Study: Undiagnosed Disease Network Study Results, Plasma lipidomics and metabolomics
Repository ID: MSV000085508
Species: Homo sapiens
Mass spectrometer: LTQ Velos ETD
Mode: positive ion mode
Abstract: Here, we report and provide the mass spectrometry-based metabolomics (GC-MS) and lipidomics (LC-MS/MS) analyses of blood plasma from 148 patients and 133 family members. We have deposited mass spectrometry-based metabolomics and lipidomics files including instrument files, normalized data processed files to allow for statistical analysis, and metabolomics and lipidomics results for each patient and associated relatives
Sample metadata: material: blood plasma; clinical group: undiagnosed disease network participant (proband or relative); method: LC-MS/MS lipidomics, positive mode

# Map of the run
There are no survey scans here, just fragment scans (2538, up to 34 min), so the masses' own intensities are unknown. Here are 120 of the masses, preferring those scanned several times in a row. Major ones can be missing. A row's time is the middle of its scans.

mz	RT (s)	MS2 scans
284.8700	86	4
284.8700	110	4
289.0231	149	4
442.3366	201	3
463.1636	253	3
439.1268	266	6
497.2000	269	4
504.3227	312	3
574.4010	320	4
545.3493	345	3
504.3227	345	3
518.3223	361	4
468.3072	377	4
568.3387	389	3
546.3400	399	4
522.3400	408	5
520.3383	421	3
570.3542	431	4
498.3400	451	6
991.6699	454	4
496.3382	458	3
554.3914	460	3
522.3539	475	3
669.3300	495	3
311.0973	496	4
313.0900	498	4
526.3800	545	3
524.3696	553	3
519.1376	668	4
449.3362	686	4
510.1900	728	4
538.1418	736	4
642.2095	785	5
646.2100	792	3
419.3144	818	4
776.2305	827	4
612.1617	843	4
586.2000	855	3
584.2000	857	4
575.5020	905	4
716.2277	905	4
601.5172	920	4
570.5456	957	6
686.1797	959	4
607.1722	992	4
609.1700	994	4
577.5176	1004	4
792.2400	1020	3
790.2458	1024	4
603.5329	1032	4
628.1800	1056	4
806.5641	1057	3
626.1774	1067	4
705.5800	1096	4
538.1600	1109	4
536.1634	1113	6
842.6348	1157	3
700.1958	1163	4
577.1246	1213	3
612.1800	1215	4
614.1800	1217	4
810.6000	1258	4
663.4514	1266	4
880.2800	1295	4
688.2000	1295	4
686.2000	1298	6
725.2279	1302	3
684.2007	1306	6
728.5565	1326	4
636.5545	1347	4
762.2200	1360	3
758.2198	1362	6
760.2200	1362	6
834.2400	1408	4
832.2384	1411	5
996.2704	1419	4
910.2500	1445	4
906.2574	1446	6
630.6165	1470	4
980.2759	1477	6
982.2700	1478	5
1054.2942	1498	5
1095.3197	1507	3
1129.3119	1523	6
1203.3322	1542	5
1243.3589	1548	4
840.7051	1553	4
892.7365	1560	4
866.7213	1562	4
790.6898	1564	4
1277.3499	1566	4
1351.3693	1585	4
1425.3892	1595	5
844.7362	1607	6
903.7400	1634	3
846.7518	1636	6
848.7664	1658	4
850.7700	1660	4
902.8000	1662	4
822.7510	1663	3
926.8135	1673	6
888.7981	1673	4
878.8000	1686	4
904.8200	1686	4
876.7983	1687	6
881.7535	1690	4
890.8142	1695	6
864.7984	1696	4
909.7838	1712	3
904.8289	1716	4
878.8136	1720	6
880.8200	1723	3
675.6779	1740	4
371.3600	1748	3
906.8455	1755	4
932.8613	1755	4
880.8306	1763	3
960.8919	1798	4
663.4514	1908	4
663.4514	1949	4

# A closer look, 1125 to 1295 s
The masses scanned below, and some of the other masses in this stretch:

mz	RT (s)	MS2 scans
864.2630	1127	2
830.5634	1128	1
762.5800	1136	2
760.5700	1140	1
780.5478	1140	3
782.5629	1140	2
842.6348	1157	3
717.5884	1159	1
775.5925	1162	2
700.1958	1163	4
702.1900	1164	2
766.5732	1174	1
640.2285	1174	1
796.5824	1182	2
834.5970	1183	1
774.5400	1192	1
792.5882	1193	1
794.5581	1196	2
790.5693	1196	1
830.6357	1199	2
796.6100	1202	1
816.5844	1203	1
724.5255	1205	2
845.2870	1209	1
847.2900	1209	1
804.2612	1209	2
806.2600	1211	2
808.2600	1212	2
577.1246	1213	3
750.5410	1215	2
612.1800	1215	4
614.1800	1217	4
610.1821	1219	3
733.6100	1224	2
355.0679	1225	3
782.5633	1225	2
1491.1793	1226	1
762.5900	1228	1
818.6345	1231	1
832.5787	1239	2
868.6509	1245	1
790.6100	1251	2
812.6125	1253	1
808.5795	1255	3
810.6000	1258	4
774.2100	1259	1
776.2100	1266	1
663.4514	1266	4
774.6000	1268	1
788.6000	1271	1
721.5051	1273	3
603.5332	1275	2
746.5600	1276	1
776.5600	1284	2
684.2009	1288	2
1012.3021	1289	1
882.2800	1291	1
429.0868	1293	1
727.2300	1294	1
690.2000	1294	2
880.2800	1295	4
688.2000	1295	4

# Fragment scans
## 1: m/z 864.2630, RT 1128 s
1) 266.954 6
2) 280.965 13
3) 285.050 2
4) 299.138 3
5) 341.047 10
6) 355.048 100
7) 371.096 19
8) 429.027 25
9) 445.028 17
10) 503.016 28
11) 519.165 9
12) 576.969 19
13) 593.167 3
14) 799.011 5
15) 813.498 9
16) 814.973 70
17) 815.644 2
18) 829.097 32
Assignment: Reads as siloxane background ion. A better scan would help confirm this. Estimated probability 0.93.

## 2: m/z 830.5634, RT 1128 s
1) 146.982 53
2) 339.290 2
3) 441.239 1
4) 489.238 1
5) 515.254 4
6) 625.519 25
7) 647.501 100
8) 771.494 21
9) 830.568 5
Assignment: Ion C46H82NNaO8P+, likely [M+Na]+ of C46H82NO8P; structure open. Estimated probability 0.78. Class: Glycerophospholipids.
Peak assignments: 830.568: precursor; 771.494: C43H73NaO8P+ loss of C3H9N; 625.519: C41H69O4+; 146.982: C2H5NaO4P+

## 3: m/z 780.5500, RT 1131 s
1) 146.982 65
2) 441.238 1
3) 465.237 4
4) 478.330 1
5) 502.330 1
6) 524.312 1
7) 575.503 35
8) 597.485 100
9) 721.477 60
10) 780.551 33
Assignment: Ion C42H80NNaO8P+, likely [M+Na]+ of C42H80NO8P; structure open. Estimated probability 0.83. Class: Glycerophospholipids.
Peak assignments: 780.551: precursor; 721.477: C39H71NaO8P+ loss of C3H9N; 575.503: C37H67O4+; 465.237: C23H39NaO6P+; 146.982: C2H5NaO4P+

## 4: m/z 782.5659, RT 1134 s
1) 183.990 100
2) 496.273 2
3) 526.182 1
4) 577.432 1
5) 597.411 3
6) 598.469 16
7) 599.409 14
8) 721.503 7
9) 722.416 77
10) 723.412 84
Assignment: Tentative composition C44H81NO8P+. A better scan would help confirm this. Much of the strong signal is not assigned to this ion.

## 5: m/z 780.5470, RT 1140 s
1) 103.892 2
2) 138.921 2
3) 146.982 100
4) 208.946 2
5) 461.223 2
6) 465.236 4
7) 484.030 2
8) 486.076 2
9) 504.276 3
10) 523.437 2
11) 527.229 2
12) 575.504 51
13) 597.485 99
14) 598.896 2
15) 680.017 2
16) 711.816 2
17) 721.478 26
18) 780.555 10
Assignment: Ion C42H80NNaO8P+, likely [M+Na]+ of C42H80NO8P; structure open. Estimated probability 0.83. Class: Glycerophospholipids.
Peak assignments: 780.555: precursor; 721.478: C39H71NaO8P+ loss of C3H9N; 575.504: C37H67O4+; 146.982: C2H5NaO4P+

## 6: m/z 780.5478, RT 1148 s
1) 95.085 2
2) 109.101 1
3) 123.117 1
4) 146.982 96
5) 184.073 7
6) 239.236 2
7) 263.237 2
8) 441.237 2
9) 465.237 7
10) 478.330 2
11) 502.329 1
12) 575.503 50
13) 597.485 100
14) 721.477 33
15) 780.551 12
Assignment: Ion C42H80NNaO8P+, likely [M+Na]+ of C42H80NO8P; structure open. Estimated probability 0.83. Class: Glycerophospholipids.
Peak assignments: 780.551: precursor; 721.477: C39H71NaO8P+ loss of C3H9N; 575.503: C37H67O4+; 465.237: C23H39NaO6P+; 146.982: C2H5NaO4P+

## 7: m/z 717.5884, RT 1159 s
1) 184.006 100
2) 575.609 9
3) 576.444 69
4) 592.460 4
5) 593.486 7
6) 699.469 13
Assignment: Tentative composition C40H82N2O6P+. A better scan would help confirm this.

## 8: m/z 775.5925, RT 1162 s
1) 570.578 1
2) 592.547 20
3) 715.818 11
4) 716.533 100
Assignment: A weak lead: PC 34:2, C42H80NO8P, [M+NH4]+. A better scan would help confirm this. Estimated probability 0.70.
Peak assignments: 592.547: C41H70NO+

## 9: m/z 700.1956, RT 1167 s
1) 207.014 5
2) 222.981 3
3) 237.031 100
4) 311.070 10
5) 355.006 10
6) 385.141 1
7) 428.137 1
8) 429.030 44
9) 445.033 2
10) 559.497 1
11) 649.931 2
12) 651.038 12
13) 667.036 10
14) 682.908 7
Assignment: Reads as siloxane background ion. A better scan would help confirm this. Estimated probability 0.93.

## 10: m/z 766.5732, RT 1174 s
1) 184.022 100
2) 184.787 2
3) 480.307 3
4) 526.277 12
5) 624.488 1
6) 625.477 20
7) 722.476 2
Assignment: Tentative composition C44H81NO7P+. A better scan would help confirm this. Much of the strong signal is not assigned to this ion.

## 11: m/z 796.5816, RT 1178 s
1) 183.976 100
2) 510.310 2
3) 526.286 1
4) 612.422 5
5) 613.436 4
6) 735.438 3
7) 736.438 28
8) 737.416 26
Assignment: Tentative composition C45H83NO8P+. Estimated probability 0.88. Class: Glycerophospholipids. A better scan would help confirm this.

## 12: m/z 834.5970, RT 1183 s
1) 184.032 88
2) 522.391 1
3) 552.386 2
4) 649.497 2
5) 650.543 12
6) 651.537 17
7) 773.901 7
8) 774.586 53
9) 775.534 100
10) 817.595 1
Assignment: Tentative composition C46H86NNaO8P+.

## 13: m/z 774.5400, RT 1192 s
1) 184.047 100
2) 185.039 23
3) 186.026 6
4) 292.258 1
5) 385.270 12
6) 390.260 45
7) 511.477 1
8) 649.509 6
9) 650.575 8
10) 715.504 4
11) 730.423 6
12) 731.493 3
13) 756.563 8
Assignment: Tentative composition C45H77NO7P+. A better scan would help confirm this. Much of the strong signal is not assigned to this ion.

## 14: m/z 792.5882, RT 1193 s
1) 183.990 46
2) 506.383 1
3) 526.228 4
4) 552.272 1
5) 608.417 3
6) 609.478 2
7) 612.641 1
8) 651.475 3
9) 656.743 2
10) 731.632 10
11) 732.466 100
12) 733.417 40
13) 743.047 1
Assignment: Tentative composition C46H83NO7P+. Much of the strong signal is not assigned to this ion.

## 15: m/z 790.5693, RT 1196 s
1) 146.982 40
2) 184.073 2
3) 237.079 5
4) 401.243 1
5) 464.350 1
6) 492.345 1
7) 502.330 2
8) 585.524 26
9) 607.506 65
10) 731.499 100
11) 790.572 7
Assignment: Ion C44H82NNaO7P+, likely [M+Na]+ of C44H82NO7P; structure open. Estimated probability 0.75. Class: Glycerophospholipids.
Peak assignments: 790.572: precursor; 731.499: C41H73NaO7P+ loss of C3H9N; 585.524: C39H69O3+; 146.982: C2H5NaO4P+

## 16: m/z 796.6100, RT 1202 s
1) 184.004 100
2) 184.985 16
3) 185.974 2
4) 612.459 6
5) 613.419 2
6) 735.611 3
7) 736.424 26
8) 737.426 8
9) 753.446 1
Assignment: Tentative composition C46H85NO7P+. What was isolated is the M+2 isotope of that ion.

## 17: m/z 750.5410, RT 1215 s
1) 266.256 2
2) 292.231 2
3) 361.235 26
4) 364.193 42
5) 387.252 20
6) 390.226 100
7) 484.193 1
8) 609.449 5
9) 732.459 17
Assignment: Tentative composition C43H77NO7P+. A better scan would help confirm this.

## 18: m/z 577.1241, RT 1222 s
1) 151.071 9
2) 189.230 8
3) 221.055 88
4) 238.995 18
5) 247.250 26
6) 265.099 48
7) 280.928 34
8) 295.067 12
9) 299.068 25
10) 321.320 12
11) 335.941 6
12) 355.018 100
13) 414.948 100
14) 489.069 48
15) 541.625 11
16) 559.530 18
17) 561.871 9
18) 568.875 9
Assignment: Reads as siloxane background ion. A better scan would help confirm this. Estimated probability 0.93.

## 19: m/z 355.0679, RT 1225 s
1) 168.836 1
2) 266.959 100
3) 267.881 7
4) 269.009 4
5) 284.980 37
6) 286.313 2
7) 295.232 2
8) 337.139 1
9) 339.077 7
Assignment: Reads as inorganic or metal-containing ion. Estimated probability 0.65.

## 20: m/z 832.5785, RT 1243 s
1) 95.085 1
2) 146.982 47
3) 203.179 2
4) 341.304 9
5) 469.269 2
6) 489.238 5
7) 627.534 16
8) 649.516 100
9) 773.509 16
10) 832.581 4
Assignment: A weak lead: PC 38:4, C46H84NO8P, [M+Na]+. Estimated probability 0.50.
Peak assignments: 832.581: precursor; 773.509: C43H75NaO8P+ loss of C3H9N; 627.534: C41H71O4+; 489.238: C25H39NaO6P+; 341.304: C21H41O3+; 146.982: C2H5NaO4P+

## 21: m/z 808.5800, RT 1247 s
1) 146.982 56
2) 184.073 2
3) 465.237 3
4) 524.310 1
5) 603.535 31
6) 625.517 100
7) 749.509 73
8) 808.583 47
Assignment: Tentative composition C44H84NNaO8P+. Estimated probability 0.64.
Peak assignments: 808.583: precursor; 749.509: C41H75NaO8P+ loss of C3H9N; 603.535: C39H71O4+; 146.982: C2H5NaO4P+

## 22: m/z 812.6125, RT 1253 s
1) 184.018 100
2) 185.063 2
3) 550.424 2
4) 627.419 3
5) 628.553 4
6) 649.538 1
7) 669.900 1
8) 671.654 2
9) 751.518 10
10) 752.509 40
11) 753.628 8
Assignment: Tentative composition C44H88NNaO8P+. A better scan would help confirm this.

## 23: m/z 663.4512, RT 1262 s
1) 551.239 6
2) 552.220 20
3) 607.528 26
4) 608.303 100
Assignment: The ion is C42H64O4P+. A better scan would help confirm this. Much of the strong signal is not assigned to this ion.

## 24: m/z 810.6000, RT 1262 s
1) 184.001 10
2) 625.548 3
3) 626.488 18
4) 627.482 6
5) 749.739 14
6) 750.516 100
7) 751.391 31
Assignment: A weak lead: PC 38:4, C46H85NO8P, [M]+. Estimated probability 0.59.
Peak assignments: 750.516: C43H75O8P+•; 184.001: C3H7NO6P+

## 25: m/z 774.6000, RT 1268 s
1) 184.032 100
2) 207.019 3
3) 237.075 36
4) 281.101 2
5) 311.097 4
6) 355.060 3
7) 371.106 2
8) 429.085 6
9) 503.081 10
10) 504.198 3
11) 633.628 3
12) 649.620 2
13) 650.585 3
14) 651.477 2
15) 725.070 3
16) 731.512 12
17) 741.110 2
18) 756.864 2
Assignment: Tentative composition C43H85NO8P+. A better scan would help confirm this.

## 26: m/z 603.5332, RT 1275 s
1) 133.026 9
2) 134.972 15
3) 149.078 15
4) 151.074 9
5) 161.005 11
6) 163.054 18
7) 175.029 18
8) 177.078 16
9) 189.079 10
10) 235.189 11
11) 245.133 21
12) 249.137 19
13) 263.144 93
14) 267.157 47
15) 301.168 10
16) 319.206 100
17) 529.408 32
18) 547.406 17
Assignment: Tentative composition C39H71O4+.

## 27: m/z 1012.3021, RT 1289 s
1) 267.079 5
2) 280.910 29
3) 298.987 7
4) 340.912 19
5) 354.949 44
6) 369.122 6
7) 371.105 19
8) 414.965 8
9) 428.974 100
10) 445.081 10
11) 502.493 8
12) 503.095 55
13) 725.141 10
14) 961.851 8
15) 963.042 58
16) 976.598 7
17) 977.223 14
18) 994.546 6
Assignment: Reads as siloxane background ion. A better scan would help confirm this. Estimated probability 0.93.

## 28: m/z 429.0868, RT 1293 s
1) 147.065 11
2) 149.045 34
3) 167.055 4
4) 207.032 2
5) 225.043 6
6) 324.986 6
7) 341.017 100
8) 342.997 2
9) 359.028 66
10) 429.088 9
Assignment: Reads as siloxane background ion. Estimated probability 0.95.

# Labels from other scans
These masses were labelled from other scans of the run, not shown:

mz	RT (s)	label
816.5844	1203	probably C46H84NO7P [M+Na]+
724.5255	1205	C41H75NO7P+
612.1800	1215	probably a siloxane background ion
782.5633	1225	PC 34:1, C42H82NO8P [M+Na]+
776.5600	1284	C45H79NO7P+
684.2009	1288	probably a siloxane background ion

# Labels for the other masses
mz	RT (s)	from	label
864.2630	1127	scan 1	probably a siloxane background ion
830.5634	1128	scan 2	probably C46H82NO8P [M+Na]+
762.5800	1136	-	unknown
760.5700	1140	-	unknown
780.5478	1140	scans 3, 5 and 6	probably C42H80NO8P [M+Na]+
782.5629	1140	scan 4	tentatively C44H81NO8P+ (the spectrum may be mixed)
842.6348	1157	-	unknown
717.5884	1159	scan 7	tentatively C40H82N2O6P+
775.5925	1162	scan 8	tentatively PC 34:2, C42H80NO8P [M+NH4]+
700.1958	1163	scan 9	probably a siloxane background ion
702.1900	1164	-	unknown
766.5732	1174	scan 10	tentatively C44H81NO7P+ (the spectrum may be mixed)
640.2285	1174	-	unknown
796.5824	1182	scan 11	tentatively C45H83NO8P+
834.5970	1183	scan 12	tentatively C46H86NNaO8P+
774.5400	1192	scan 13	tentatively C45H77NO7P+ (the spectrum may be mixed)
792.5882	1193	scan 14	tentatively C46H83NO7P+ (the spectrum may be mixed)
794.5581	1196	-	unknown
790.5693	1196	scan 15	probably C44H82NO7P [M+Na]+
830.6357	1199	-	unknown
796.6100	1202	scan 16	perhaps an isotope peak of C46H85NO7P+
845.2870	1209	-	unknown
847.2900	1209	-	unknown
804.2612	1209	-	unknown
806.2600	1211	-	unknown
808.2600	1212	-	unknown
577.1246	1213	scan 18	probably a siloxane background ion
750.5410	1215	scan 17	tentatively C43H77NO7P+
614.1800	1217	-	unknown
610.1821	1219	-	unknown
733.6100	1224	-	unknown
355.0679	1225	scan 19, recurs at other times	probably an inorganic or metal-containing ion (perhaps background, or a peak's tail)
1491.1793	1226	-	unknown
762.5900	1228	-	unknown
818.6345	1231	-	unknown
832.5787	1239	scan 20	tentatively PC 38:4, C46H84NO8P [M+Na]+
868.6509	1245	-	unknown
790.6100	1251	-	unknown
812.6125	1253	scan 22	tentatively C44H88NNaO8P+
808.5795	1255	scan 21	tentatively C44H84NNaO8P+
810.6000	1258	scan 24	tentatively PC 38:4, C46H85NO8P [M]+
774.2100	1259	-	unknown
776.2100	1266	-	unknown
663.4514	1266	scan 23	probably C42H64O4P+ (the spectrum may be mixed)
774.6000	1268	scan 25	tentatively C43H85NO8P+
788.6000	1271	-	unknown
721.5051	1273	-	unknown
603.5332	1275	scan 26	tentatively C39H71O4+
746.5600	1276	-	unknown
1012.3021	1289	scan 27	probably a siloxane background ion
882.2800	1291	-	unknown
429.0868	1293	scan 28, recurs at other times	probably a siloxane background ion (perhaps background, or a peak's tail)
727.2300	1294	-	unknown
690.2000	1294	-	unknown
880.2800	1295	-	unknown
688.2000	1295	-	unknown